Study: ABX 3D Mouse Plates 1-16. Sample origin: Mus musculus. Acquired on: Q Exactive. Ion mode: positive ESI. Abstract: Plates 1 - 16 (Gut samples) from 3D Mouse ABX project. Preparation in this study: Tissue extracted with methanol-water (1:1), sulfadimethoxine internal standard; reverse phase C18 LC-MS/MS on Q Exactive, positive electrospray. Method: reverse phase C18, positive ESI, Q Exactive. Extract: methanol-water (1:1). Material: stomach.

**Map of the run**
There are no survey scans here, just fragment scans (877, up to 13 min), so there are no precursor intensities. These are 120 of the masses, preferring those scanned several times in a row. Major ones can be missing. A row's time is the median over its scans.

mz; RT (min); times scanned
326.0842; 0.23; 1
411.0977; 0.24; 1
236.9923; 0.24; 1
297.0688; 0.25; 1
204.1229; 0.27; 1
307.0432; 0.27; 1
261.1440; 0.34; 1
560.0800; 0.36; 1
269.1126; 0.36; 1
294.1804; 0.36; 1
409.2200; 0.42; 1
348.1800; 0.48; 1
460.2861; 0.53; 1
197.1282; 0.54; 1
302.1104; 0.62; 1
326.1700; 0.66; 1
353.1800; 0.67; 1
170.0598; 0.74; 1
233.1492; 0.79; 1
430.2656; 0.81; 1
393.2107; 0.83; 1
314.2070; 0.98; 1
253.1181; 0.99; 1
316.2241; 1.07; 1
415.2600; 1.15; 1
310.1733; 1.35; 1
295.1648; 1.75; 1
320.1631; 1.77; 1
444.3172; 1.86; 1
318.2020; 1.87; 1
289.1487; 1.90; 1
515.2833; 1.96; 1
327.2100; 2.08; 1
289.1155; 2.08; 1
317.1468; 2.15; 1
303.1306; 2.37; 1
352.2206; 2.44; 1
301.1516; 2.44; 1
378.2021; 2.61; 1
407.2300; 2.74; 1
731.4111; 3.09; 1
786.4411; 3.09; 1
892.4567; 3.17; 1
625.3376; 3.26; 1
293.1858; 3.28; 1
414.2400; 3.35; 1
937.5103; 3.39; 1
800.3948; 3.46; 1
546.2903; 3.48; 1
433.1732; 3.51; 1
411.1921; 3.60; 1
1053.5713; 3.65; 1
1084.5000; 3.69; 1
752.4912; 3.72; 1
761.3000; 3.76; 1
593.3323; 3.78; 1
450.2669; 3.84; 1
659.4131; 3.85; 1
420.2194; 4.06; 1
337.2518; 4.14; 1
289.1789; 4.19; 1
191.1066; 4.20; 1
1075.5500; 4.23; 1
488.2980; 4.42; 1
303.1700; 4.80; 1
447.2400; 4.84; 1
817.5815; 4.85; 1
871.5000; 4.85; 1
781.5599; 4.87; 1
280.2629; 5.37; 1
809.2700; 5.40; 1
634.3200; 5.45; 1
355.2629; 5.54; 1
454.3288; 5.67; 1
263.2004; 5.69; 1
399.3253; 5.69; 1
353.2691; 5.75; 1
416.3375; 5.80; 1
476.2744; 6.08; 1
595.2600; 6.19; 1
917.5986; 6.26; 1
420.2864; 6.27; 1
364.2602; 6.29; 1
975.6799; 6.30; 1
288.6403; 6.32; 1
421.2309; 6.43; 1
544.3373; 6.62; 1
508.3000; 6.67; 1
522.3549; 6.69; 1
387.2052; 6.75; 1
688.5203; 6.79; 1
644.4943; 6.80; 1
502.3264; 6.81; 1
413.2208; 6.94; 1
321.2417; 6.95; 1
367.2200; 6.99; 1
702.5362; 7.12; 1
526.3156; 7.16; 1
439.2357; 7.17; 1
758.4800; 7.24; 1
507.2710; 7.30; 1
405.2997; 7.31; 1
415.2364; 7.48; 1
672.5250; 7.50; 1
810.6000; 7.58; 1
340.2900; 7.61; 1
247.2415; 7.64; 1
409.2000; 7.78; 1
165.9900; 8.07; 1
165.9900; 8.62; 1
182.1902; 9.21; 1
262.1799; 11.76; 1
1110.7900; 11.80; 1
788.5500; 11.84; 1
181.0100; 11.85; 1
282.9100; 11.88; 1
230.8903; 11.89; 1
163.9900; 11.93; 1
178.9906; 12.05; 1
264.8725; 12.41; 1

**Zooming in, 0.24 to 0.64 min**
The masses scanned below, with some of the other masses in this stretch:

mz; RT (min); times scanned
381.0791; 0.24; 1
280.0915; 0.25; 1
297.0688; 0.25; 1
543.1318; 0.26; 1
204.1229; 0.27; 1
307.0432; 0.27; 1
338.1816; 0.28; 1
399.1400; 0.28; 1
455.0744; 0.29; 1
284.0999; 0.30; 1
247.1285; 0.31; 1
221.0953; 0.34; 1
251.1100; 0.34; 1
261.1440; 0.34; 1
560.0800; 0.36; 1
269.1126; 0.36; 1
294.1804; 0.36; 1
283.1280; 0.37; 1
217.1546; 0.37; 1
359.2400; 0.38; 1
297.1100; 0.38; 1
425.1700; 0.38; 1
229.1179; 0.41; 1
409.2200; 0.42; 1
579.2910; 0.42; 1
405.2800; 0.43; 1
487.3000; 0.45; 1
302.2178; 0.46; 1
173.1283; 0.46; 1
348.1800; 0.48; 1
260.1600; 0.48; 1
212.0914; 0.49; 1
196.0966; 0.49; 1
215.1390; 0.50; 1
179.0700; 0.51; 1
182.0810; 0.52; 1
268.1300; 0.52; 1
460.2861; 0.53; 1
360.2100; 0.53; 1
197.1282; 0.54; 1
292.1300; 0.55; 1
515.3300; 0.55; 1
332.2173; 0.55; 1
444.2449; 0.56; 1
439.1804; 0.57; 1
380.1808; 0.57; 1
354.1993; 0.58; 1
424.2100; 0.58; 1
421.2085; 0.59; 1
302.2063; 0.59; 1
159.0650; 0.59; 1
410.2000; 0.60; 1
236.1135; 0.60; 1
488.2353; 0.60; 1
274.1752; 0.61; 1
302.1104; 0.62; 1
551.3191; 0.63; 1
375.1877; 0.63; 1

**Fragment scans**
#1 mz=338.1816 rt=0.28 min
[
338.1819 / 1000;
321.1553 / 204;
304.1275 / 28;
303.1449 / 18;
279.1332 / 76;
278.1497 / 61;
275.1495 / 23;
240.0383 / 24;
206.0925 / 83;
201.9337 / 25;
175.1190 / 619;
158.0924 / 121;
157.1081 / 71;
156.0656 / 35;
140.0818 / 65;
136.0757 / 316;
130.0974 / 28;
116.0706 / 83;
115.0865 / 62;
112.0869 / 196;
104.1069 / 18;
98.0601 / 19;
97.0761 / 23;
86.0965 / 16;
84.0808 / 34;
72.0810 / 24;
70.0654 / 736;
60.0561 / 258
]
Composition C15H24N5O4+; not identified further.
Annotated peaks:
  70.0654 C4H8N+
  84.0808 C5H10N+
  112.0869 C5H10N3+
  115.0865 C5H11N2O+
  116.0706 C5H10NO2+
  136.0757 C8H10NO+
  140.0818 C6H10N3O+
  156.0656 C7H10NO3+
  157.1081 C6H13N4O+
  158.0924 C6H12N3O2+
  175.1190 C6H15N4O2+
  206.0925 C10H12N3O2+
  278.1497 C14H20N3O3+ (loss of CH4N2O)
  279.1332 C14H19N2O4+ (loss of CH5N3)
  321.1553 C15H21N4O4+ (loss of NH3)
  338.1819 C15H24N5O4+ precursor

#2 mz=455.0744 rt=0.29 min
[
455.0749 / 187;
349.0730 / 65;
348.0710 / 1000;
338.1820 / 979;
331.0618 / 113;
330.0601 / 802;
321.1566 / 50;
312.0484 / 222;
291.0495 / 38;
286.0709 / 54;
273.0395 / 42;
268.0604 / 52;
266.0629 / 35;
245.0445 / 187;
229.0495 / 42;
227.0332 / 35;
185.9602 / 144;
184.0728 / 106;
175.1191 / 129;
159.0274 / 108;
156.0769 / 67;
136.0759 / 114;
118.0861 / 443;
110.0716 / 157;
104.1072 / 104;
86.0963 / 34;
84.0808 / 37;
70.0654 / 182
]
Fragments with one fitting formula: 156.0769 C6H10N3O2+, 136.0759 C8H10NO+, 118.0861 C5H12NO2+, 110.0716 C5H8N3+, 104.1072 C5H14NO+, 70.0654 C4H8N+. Formula: undetermined. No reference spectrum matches.

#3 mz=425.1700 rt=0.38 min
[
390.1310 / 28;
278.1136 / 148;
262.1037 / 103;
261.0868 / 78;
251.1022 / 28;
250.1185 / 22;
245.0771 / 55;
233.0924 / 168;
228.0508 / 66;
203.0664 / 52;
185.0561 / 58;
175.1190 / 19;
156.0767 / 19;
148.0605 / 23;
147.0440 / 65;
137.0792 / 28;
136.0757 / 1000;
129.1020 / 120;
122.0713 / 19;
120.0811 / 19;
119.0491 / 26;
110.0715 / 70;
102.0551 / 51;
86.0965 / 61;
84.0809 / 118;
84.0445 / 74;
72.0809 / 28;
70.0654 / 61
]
Fragments with one fitting formula: 136.0757 C8H10NO+, 129.1020 C6H13N2O+, 110.0715 C5H8N3+, 102.0551 C4H8NO2+, 86.0965 C5H12N+, 84.0809 C5H10N+, 84.0445 C4H6NO+, 70.0654 C4H8N+. Formula candidates: C15H29N4O8S+, score 0.23. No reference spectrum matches. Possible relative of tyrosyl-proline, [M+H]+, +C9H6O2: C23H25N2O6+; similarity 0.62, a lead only.

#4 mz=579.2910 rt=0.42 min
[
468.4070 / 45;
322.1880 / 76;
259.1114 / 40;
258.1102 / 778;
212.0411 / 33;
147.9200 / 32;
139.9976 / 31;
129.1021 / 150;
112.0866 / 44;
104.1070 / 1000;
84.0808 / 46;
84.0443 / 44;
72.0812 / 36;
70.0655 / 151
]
Fragments with one fitting formula: 129.1021 C6H13N2O+, 104.1070 C5H14NO+, 70.0655 C4H8N+. Formula candidates: C29H43N2O10+, score 0.39. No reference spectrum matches.

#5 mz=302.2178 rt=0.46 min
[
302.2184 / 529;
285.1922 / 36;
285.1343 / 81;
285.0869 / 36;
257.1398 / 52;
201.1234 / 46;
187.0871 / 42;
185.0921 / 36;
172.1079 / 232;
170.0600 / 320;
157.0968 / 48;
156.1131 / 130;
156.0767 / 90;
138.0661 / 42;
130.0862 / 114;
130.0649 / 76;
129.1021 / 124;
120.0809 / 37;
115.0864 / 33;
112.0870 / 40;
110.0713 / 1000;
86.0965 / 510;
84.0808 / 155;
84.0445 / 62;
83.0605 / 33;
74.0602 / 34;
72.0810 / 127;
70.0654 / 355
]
Best ion formula, uncertain: C13H28N5O3+.
Annotated peaks:
  70.0654 C4H8N+
  72.0810 C4H10N+
  84.0445 C4H6NO+
  84.0808 C5H10N+
  86.0965 C5H12N+
  110.0713 C5H8N3+
  112.0870 C5H10N3+
  129.1021 C6H13N2O+
  130.0649 C9H8N+
  130.0862 C6H12NO2+
  138.0661 C6H8N3O+
  156.0767 C6H10N3O2+
  156.1131 C7H14N3O+
  157.0968 C7H13N2O2+
  172.1079 C7H14N3O2+
  201.1234 C9H17N2O3+
  302.2184 C13H28N5O3+ precursor

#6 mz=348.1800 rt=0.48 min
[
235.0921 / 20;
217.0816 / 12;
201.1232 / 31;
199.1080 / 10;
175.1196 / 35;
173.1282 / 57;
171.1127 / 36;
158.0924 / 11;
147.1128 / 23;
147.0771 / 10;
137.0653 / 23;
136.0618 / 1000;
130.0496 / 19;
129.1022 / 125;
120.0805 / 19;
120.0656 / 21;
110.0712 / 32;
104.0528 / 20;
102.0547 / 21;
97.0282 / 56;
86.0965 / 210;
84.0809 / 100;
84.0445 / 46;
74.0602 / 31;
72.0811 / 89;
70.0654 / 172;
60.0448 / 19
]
Fragments with one fitting formula: 173.1282 C8H17N2O2+, 136.0618 C5H6N5+, 129.1022 C6H13N2O+, 97.0282 C5H5O2+, 86.0965 C5H12N+, 84.0809 C5H10N+, 72.0811 C4H10N+, 70.0654 C4H8N+. Formula: undetermined. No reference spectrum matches.

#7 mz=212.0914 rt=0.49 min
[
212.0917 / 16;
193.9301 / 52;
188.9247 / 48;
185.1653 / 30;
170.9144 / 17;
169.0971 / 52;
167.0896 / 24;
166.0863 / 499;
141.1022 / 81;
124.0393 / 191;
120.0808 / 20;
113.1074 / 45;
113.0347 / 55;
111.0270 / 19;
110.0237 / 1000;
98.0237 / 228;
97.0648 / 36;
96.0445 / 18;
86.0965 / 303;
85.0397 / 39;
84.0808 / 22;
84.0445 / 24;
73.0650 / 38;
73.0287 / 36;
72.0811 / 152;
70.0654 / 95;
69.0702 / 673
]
Composition C10H14NO4+; not identified further. Class: Carboxylic acids and derivatives.
Annotated peaks:
  69.0702 C5H9+
  70.0654 C4H8N+
  72.0811 C4H10N+
  98.0237 C4H4NO2+
  110.0237 C5H4NO2+
  124.0393 C6H6NO2+ (loss of C4H8O2)
  166.0863 C9H12NO2+ (loss of CH2O2)
  212.0917 C10H14NO4+ precursor

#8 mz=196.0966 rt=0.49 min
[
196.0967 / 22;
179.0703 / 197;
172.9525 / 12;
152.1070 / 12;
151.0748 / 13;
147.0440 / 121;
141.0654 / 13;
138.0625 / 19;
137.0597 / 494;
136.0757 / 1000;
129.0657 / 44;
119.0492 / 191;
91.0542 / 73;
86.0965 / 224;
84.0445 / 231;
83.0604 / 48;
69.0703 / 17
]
[M+H]+ of C10H13NO3. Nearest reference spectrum Tyrosine methyl ester, COC(=O)C(N)Cc1ccc(O)cc1; the fit is partial, so an isomer is as likely. (Carboxylic acids and derivatives).
Annotated peaks:
  91.0542 C7H7+
  119.0492 C8H7O+ (loss of C2H7NO2)
  136.0757 C8H10NO+ (loss of C2H4O2)
  137.0597 C8H9O2+ (loss of C2H5NO)
  147.0440 C9H7O2+
  151.0748 C9H11O2+ (loss of CH3NO)
  179.0703 C10H11O3+ (loss of NH3)
  196.0967 C10H14NO3+ precursor

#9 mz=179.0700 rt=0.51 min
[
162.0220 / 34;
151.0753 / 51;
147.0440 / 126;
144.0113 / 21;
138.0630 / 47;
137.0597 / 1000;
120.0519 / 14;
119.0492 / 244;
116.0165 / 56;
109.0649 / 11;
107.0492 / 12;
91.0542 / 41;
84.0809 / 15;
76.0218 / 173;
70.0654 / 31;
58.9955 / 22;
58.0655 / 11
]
Comes out with scan 8, and the two masses fit one molecule, C10H13NO3, as [M+H]+ there and [M+H-NH3]+ here. So this ion is probably C10H11O3+.
Structure candidates for C10H12O4 [M+H-H2O]+, most likely first:
  4Hydroxy3MEthoxyPhenylPropionic acid, COc1cc(CCC(=O)O)ccc1O (0.28)
  COc1ccc(CCC(=O)O)cc1O (0.08)
  not listed (0.64)
Annotated peaks:
  91.0542 C7H7+ (loss of C3H4O3)
  119.0492 C8H7O+ (loss of C2H4O2)
  137.0597 C8H9O2+ (loss of C2H2O)
  147.0440 C9H7O2+ (loss of CH4O)
  151.0753 C9H11O2+ (loss of CO)

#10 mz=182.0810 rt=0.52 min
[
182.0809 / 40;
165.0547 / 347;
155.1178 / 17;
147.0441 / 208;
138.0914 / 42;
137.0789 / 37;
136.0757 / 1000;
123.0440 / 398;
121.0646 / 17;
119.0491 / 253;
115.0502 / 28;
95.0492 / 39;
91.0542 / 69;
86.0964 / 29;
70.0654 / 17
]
Tyrosine, C9H11NO3, [M+H]+, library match (level 2). SMILES NC(Cc1ccc(O)cc1)C(=O)O. Belongs to Organic acids and derivatives > Carboxylic acids and derivatives.
Annotated peaks:
  91.0542 C7H7+ (loss of C2H5NO3)
  95.0492 C6H7O+ (loss of C3H5NO2)
  119.0491 C8H7O+ (loss of CH5NO2)
  121.0646 C8H9O+ (loss of CH3NO2)
  123.0440 C7H7O2+ (loss of C2H5NO)
  136.0757 C8H10NO+ (loss of CH2O2)
  147.0441 C9H7O2+ (loss of H2O + NH3)
  165.0547 C9H9O3+ (loss of NH3)
  182.0809 C9H12NO3+ precursor

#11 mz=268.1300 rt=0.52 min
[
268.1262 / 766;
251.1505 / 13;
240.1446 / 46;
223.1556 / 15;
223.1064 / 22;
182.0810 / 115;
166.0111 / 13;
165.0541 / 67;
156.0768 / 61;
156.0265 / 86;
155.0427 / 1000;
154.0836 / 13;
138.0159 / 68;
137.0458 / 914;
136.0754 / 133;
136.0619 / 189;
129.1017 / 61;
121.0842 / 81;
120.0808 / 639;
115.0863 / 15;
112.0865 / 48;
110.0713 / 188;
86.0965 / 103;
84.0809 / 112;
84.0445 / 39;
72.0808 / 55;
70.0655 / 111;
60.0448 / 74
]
Fragments with one fitting formula: 156.0768 C6H10N3O2+, 136.0754 C8H10NO+, 136.0619 C5H6N5+, 120.0808 C8H10N+, 110.0713 C5H8N3+, 86.0965 C5H12N+, 84.0809 C5H10N+, 72.0808 C4H10N+, 70.0655 C4H8N+, 60.0448 C2H6NO+. Formula: undetermined. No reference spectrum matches.

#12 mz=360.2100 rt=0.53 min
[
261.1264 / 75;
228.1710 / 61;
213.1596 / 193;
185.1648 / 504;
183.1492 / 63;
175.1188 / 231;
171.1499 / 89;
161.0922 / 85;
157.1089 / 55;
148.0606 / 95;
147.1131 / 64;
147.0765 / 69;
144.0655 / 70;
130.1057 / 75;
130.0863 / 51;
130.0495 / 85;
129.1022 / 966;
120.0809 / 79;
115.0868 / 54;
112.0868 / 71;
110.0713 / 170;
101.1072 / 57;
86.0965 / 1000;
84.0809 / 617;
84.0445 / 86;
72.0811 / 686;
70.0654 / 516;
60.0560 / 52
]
Fragments with one fitting formula: 161.0922 C6H13N2O3+, 157.1089 C6H13N4O+, 148.0606 C5H10NO4+, 147.1131 C6H15N2O2+, 147.0765 C5H11N2O3+, 144.0655 C6H10NO3+, 130.0863 C6H12NO2+, 130.0495 C5H8NO3+, 129.1022 C6H13N2O+, 120.0809 C8H10N+, 115.0868 C5H11N2O+, 112.0868 C5H10N3+, 110.0713 C5H8N3+, 101.1072 C5H13N2+, 86.0965 C5H12N+, 84.0809 C5H10N+, 84.0445 C4H6NO+, 72.0811 C4H10N+, 70.0654 C4H8N+. Formula candidates: C20H30N3OS+, score 0.28. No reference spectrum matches.

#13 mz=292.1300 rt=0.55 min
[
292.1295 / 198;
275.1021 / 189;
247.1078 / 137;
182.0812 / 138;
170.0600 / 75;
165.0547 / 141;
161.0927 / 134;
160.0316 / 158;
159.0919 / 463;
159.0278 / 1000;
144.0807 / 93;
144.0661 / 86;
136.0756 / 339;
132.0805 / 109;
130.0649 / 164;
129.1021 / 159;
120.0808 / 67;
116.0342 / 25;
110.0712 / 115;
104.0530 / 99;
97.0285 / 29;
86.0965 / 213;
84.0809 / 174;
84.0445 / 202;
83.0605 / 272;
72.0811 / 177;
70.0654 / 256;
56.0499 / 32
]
Precursor loses CH3NO to 247.1078. Fragments with one fitting formula: 159.0919 C10H11N2+, 144.0807 C10H10N+, 144.0661 C6H10NO3+, 136.0756 C8H10NO+, 132.0805 C9H10N+, 130.0649 C9H8N+, 129.1021 C6H13N2O+, 120.0808 C8H10N+, 110.0712 C5H8N3+, 86.0965 C5H12N+, 84.0809 C5H10N+, 84.0445 C4H6NO+, 83.0605 C4H7N2+, 72.0811 C4H10N+, 70.0654 C4H8N+. Formula: undetermined. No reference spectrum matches.

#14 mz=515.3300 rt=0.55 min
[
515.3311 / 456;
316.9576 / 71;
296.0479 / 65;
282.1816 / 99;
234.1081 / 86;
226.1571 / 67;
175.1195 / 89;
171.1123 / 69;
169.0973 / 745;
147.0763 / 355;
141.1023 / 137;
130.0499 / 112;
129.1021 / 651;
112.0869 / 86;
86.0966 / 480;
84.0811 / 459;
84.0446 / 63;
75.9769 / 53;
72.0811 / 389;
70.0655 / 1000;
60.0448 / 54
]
Fragments with one fitting formula: 169.0973 C8H13N2O2+, 147.0763 C5H11N2O3+, 141.1023 C7H13N2O+, 130.0499 C5H8NO3+, 129.1021 C6H13N2O+, 112.0869 C5H10N3+, 86.0966 C5H12N+, 84.0811 C5H10N+, 84.0446 C4H6NO+, 72.0811 C4H10N+, 70.0655 C4H8N+, 60.0448 C2H6NO+. Formula: undetermined. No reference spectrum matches.

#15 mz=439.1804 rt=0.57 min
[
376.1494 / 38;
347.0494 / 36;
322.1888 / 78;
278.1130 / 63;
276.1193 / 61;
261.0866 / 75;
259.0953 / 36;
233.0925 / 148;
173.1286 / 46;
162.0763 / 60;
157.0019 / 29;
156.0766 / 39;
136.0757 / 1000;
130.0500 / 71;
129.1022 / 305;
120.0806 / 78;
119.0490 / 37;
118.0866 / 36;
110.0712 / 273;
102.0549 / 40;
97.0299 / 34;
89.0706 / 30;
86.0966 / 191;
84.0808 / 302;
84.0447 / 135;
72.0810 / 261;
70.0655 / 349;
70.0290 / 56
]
Likely formula C19H26N4O8 ([M+H]+, ion C19H27N4O8+).
Annotated peaks:
  70.0290 C3H4NO+
  70.0655 C4H8N+
  72.0810 C4H10N+
  84.0447 C4H6NO+
  84.0808 C5H10N+
  86.0966 C5H12N+
  110.0712 C5H8N3+
  120.0806 C8H10N+
  129.1022 C6H13N2O+
  130.0500 C5H8NO3+
  136.0757 C8H10NO+
  162.0763 C6H12NO4+
  173.1286 C8H17N2O2+
  233.0925 C12H13N2O3+
  261.0866 C13H13N2O4+
  276.1193 C10H18N3O6+
  278.1130 C13H16N3O4+

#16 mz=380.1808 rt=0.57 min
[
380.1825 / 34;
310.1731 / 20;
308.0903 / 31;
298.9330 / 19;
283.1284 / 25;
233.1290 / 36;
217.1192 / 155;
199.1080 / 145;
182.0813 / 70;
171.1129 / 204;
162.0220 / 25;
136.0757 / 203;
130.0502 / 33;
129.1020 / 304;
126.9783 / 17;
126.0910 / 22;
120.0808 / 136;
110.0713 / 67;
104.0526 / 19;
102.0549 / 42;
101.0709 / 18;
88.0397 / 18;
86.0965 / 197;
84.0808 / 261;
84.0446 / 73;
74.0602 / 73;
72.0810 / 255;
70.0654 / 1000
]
Elutes with scan 10, and the two masses fit one molecule, C9H11NO3, as [M+H]+ there and [2M+NH4]+ here. Without that clue: [M+H]+ of C18H25N3O6; probably Pro-Thr-Tyr, CC(O)C(NC(=O)C1CCCN1)C(=O)NC(Cc1ccc(O)cc1)C(=O)O or a near isomer. Class: Polypeptides.
Annotated peaks:
  70.0654 C4H8N+
  72.0810 C4H10N+
  74.0602 C3H8NO+
  84.0446 C4H6NO+
  84.0808 C5H10N+
  86.0965 C5H12N+
  102.0549 C4H8NO2+
  110.0713 C5H8N3+
  120.0808 C8H10N+
  129.1020 C6H13N2O+
  136.0757 C8H10NO+
  171.1129 C8H15N2O2+
  182.0813 C9H12NO3+
  199.1080 C9H15N2O3+
  217.1192 C9H17N2O4+
  380.1825 C18H26N3O6+ precursor

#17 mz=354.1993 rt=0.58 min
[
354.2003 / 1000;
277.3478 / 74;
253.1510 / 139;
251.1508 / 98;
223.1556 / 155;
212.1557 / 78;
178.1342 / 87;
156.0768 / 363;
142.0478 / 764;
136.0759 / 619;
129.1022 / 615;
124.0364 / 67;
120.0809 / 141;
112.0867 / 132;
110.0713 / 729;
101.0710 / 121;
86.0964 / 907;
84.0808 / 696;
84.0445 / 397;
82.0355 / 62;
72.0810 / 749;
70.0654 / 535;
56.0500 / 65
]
Likely formula C15H29N3O5 ([M+Na]+, ion C15H29N3NaO5+).
Annotated peaks:
  56.0500 C3H6N+
  70.0654 C4H8N+
  72.0810 C4H10N+
  84.0445 C4H6NO+
  84.0808 C5H10N+
  86.0964 C5H12N+
  101.0710 C4H9N2O+
  110.0713 C5H8N3+
  112.0867 C5H10N3+
  120.0809 C8H10N+
  124.0364 C4H7NNaO2+
  129.1022 C6H13N2O+
  136.0759 C8H10NO+
  142.0478 C4H9NNaO3+
  156.0768 C6H10N3O2+
  178.1342 C10H16N3+
  251.1508 C14H21NO3+•
  354.2003 C15H29N3NaO5+ precursor

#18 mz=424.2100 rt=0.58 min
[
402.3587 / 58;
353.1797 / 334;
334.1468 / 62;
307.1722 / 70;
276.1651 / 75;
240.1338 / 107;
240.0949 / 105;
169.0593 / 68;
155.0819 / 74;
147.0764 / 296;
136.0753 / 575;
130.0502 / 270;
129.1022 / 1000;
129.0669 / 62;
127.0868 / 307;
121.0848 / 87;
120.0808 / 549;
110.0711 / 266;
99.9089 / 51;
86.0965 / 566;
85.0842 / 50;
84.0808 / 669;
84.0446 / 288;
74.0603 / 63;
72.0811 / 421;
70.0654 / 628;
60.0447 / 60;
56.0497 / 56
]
Fragments with one fitting formula: 155.0819 C7H11N2O2+, 147.0764 C5H11N2O3+, 136.0753 C8H10NO+, 130.0502 C5H8NO3+, 129.1022 C6H13N2O+, 127.0868 C6H11N2O+, 120.0808 C8H10N+, 110.0711 C5H8N3+, 86.0965 C5H12N+, 84.0808 C5H10N+, 84.0446 C4H6NO+, 74.0603 C3H8NO+, 72.0811 C4H10N+, 70.0654 C4H8N+, 60.0447 C2H6NO+, 56.0497 C3H6N+. Formula: undetermined. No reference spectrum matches.

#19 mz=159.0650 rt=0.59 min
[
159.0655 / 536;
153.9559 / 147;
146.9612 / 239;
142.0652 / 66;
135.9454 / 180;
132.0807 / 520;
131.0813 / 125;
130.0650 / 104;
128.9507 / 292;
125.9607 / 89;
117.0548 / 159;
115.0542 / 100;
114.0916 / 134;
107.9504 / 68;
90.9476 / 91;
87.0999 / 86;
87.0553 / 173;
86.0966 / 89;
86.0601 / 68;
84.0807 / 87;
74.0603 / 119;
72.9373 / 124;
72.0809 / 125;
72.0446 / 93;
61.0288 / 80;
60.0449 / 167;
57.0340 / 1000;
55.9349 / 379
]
Best ion formula, uncertain: C7H11O4+.

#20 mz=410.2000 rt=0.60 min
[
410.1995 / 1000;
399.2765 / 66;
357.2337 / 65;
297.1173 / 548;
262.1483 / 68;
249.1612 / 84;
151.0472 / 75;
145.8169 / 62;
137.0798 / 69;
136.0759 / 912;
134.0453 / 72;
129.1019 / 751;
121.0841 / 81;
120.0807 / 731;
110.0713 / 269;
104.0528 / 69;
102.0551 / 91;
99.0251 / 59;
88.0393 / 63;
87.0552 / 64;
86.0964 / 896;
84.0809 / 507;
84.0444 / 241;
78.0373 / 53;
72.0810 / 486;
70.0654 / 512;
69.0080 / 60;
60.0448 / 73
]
Likely formula C16H29N5O6 ([M+Na]+, ion C16H29N5NaO6+). This scan alone may not settle the call.
Annotated peaks:
  60.0448 C2H6NO+
  69.0080 C2HN2O+
  70.0654 C4H8N+
  72.0810 C4H10N+
  84.0444 C4H6NO+
  84.0809 C5H10N+
  86.0964 C5H12N+
  87.0552 C3H7N2O+
  88.0393 C3H6NO2+
  102.0551 C4H8NO2+
  110.0713 C5H8N3+
  120.0807 C8H10N+
  129.1019 C6H13N2O+
  136.0759 C8H10NO+
  151.0472 C5H8N2NaO2+
  262.1483 C7H21N5NaO4+
  297.1173 C10H18N4NaO5+
  410.1995 C16H29N5NaO6+ precursor

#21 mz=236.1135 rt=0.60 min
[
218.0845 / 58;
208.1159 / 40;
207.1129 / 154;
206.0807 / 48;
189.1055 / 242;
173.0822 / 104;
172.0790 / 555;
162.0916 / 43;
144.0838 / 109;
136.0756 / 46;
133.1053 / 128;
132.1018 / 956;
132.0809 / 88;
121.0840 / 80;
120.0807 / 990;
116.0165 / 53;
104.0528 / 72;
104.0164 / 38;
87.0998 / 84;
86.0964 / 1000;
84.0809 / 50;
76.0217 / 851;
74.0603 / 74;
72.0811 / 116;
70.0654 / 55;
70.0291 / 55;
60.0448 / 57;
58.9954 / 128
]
Likely formula C9H18N2O3S ([M+H]+, ion C9H19N2O3S+). Class: Carboxylic acids and derivatives. What was isolated is the M+1 isotope of that ion.

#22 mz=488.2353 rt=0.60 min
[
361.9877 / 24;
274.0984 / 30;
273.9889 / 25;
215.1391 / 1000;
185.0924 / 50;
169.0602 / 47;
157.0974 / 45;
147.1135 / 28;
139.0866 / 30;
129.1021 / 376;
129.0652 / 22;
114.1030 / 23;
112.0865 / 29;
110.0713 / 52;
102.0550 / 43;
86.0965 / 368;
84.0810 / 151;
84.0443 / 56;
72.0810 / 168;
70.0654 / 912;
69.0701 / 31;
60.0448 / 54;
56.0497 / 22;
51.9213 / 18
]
Likely formula C20H33N5O9 ([M+H]+, ion C20H34N5O9+). Class: Polypeptides.
Annotated peaks:
  60.0448 C2H6NO+
  70.0654 C4H8N+
  72.0810 C4H10N+
  84.0443 C4H6NO+
  84.0810 C5H10N+
  86.0965 C5H12N+
  102.0550 C4H8NO2+
  110.0713 C5H8N3+
  129.1021 C6H13N2O+
  157.0974 C7H13N2O2+
  169.0602 C7H9N2O3+
  185.0924 C8H13N2O3+
  215.1391 C10H19N2O3+

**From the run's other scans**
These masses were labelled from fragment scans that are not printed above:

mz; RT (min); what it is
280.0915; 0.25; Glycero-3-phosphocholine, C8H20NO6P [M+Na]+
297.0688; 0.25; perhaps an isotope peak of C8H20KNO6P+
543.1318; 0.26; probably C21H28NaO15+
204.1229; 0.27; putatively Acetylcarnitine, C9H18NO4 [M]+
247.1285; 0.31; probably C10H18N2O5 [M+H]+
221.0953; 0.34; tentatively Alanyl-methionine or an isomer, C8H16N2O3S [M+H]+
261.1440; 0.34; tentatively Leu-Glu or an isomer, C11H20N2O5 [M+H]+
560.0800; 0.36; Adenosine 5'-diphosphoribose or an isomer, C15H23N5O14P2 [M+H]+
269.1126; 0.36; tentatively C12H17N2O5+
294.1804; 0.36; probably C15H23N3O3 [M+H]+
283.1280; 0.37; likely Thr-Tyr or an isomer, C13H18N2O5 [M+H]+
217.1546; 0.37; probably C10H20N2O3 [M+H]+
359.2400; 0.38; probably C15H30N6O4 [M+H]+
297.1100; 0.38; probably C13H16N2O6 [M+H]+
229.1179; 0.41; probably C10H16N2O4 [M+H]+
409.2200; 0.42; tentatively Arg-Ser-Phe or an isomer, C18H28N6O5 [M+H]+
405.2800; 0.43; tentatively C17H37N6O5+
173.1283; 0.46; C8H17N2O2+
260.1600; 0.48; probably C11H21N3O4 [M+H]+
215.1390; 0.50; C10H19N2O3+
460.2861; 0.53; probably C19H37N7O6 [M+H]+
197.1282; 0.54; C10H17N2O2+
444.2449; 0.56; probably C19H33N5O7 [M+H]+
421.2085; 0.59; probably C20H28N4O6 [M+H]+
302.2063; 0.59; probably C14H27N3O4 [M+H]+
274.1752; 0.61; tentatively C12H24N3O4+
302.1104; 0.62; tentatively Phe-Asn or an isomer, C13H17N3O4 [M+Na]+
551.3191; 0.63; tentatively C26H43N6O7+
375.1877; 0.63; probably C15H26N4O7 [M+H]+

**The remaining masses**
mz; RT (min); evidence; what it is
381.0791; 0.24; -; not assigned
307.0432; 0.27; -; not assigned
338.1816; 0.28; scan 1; C15H24N5O4+
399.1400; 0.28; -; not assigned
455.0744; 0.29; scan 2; not assigned
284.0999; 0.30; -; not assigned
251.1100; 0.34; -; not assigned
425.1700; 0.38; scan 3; not assigned
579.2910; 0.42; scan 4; not assigned
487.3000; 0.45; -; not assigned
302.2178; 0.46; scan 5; tentatively C13H28N5O3+
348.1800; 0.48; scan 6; not assigned
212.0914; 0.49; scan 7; C10H14NO4+
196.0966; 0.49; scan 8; tentatively Tyrosine methyl ester or an isomer, C10H13NO3 [M+H]+
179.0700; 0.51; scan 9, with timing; probably [M+H-NH3]+ of the molecule that gives 196.0966 (tentatively Tyrosine methyl ester or an isomer)
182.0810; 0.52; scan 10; putatively Tyrosine, C9H11NO3 [M+H]+
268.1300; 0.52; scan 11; not assigned
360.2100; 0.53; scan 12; not assigned
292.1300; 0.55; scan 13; not assigned
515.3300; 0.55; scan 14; not assigned
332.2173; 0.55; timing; probably [M+H]+ of the molecule that gives 354.1993 (C15H29N3O5)
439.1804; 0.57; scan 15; probably C19H26N4O8 [M+H]+
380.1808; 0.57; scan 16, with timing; likely Pro-Thr-Tyr or an isomer, C18H25N3O6 [M+H]+, though it may just be [2M+NH4]+ of the molecule that gives 182.0810 (putatively Tyrosine)
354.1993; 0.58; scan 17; probably C15H29N3O5 [M+Na]+
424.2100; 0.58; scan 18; not assigned
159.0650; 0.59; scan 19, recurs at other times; tentatively C7H11O4+ (perhaps background, or a peak's tail)
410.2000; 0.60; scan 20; probably C16H29N5O6 [M+Na]+
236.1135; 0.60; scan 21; perhaps an isotope peak of C9H19N2O3S+
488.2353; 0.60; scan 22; probably C20H33N5O9 [M+H]+

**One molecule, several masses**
- At 0.49 min, 2 masses probably come from one molecule, tentatively Tyrosine methyl ester or an isomer (C10H13NO3): 196.0966 [M+H]+ and 179.0700 [M+H-NH3]+.
- At 0.58 min, 2 masses probably come from one molecule, C15H29N3O5: 354.1993 [M+Na]+ and 332.2173 [M+H]+.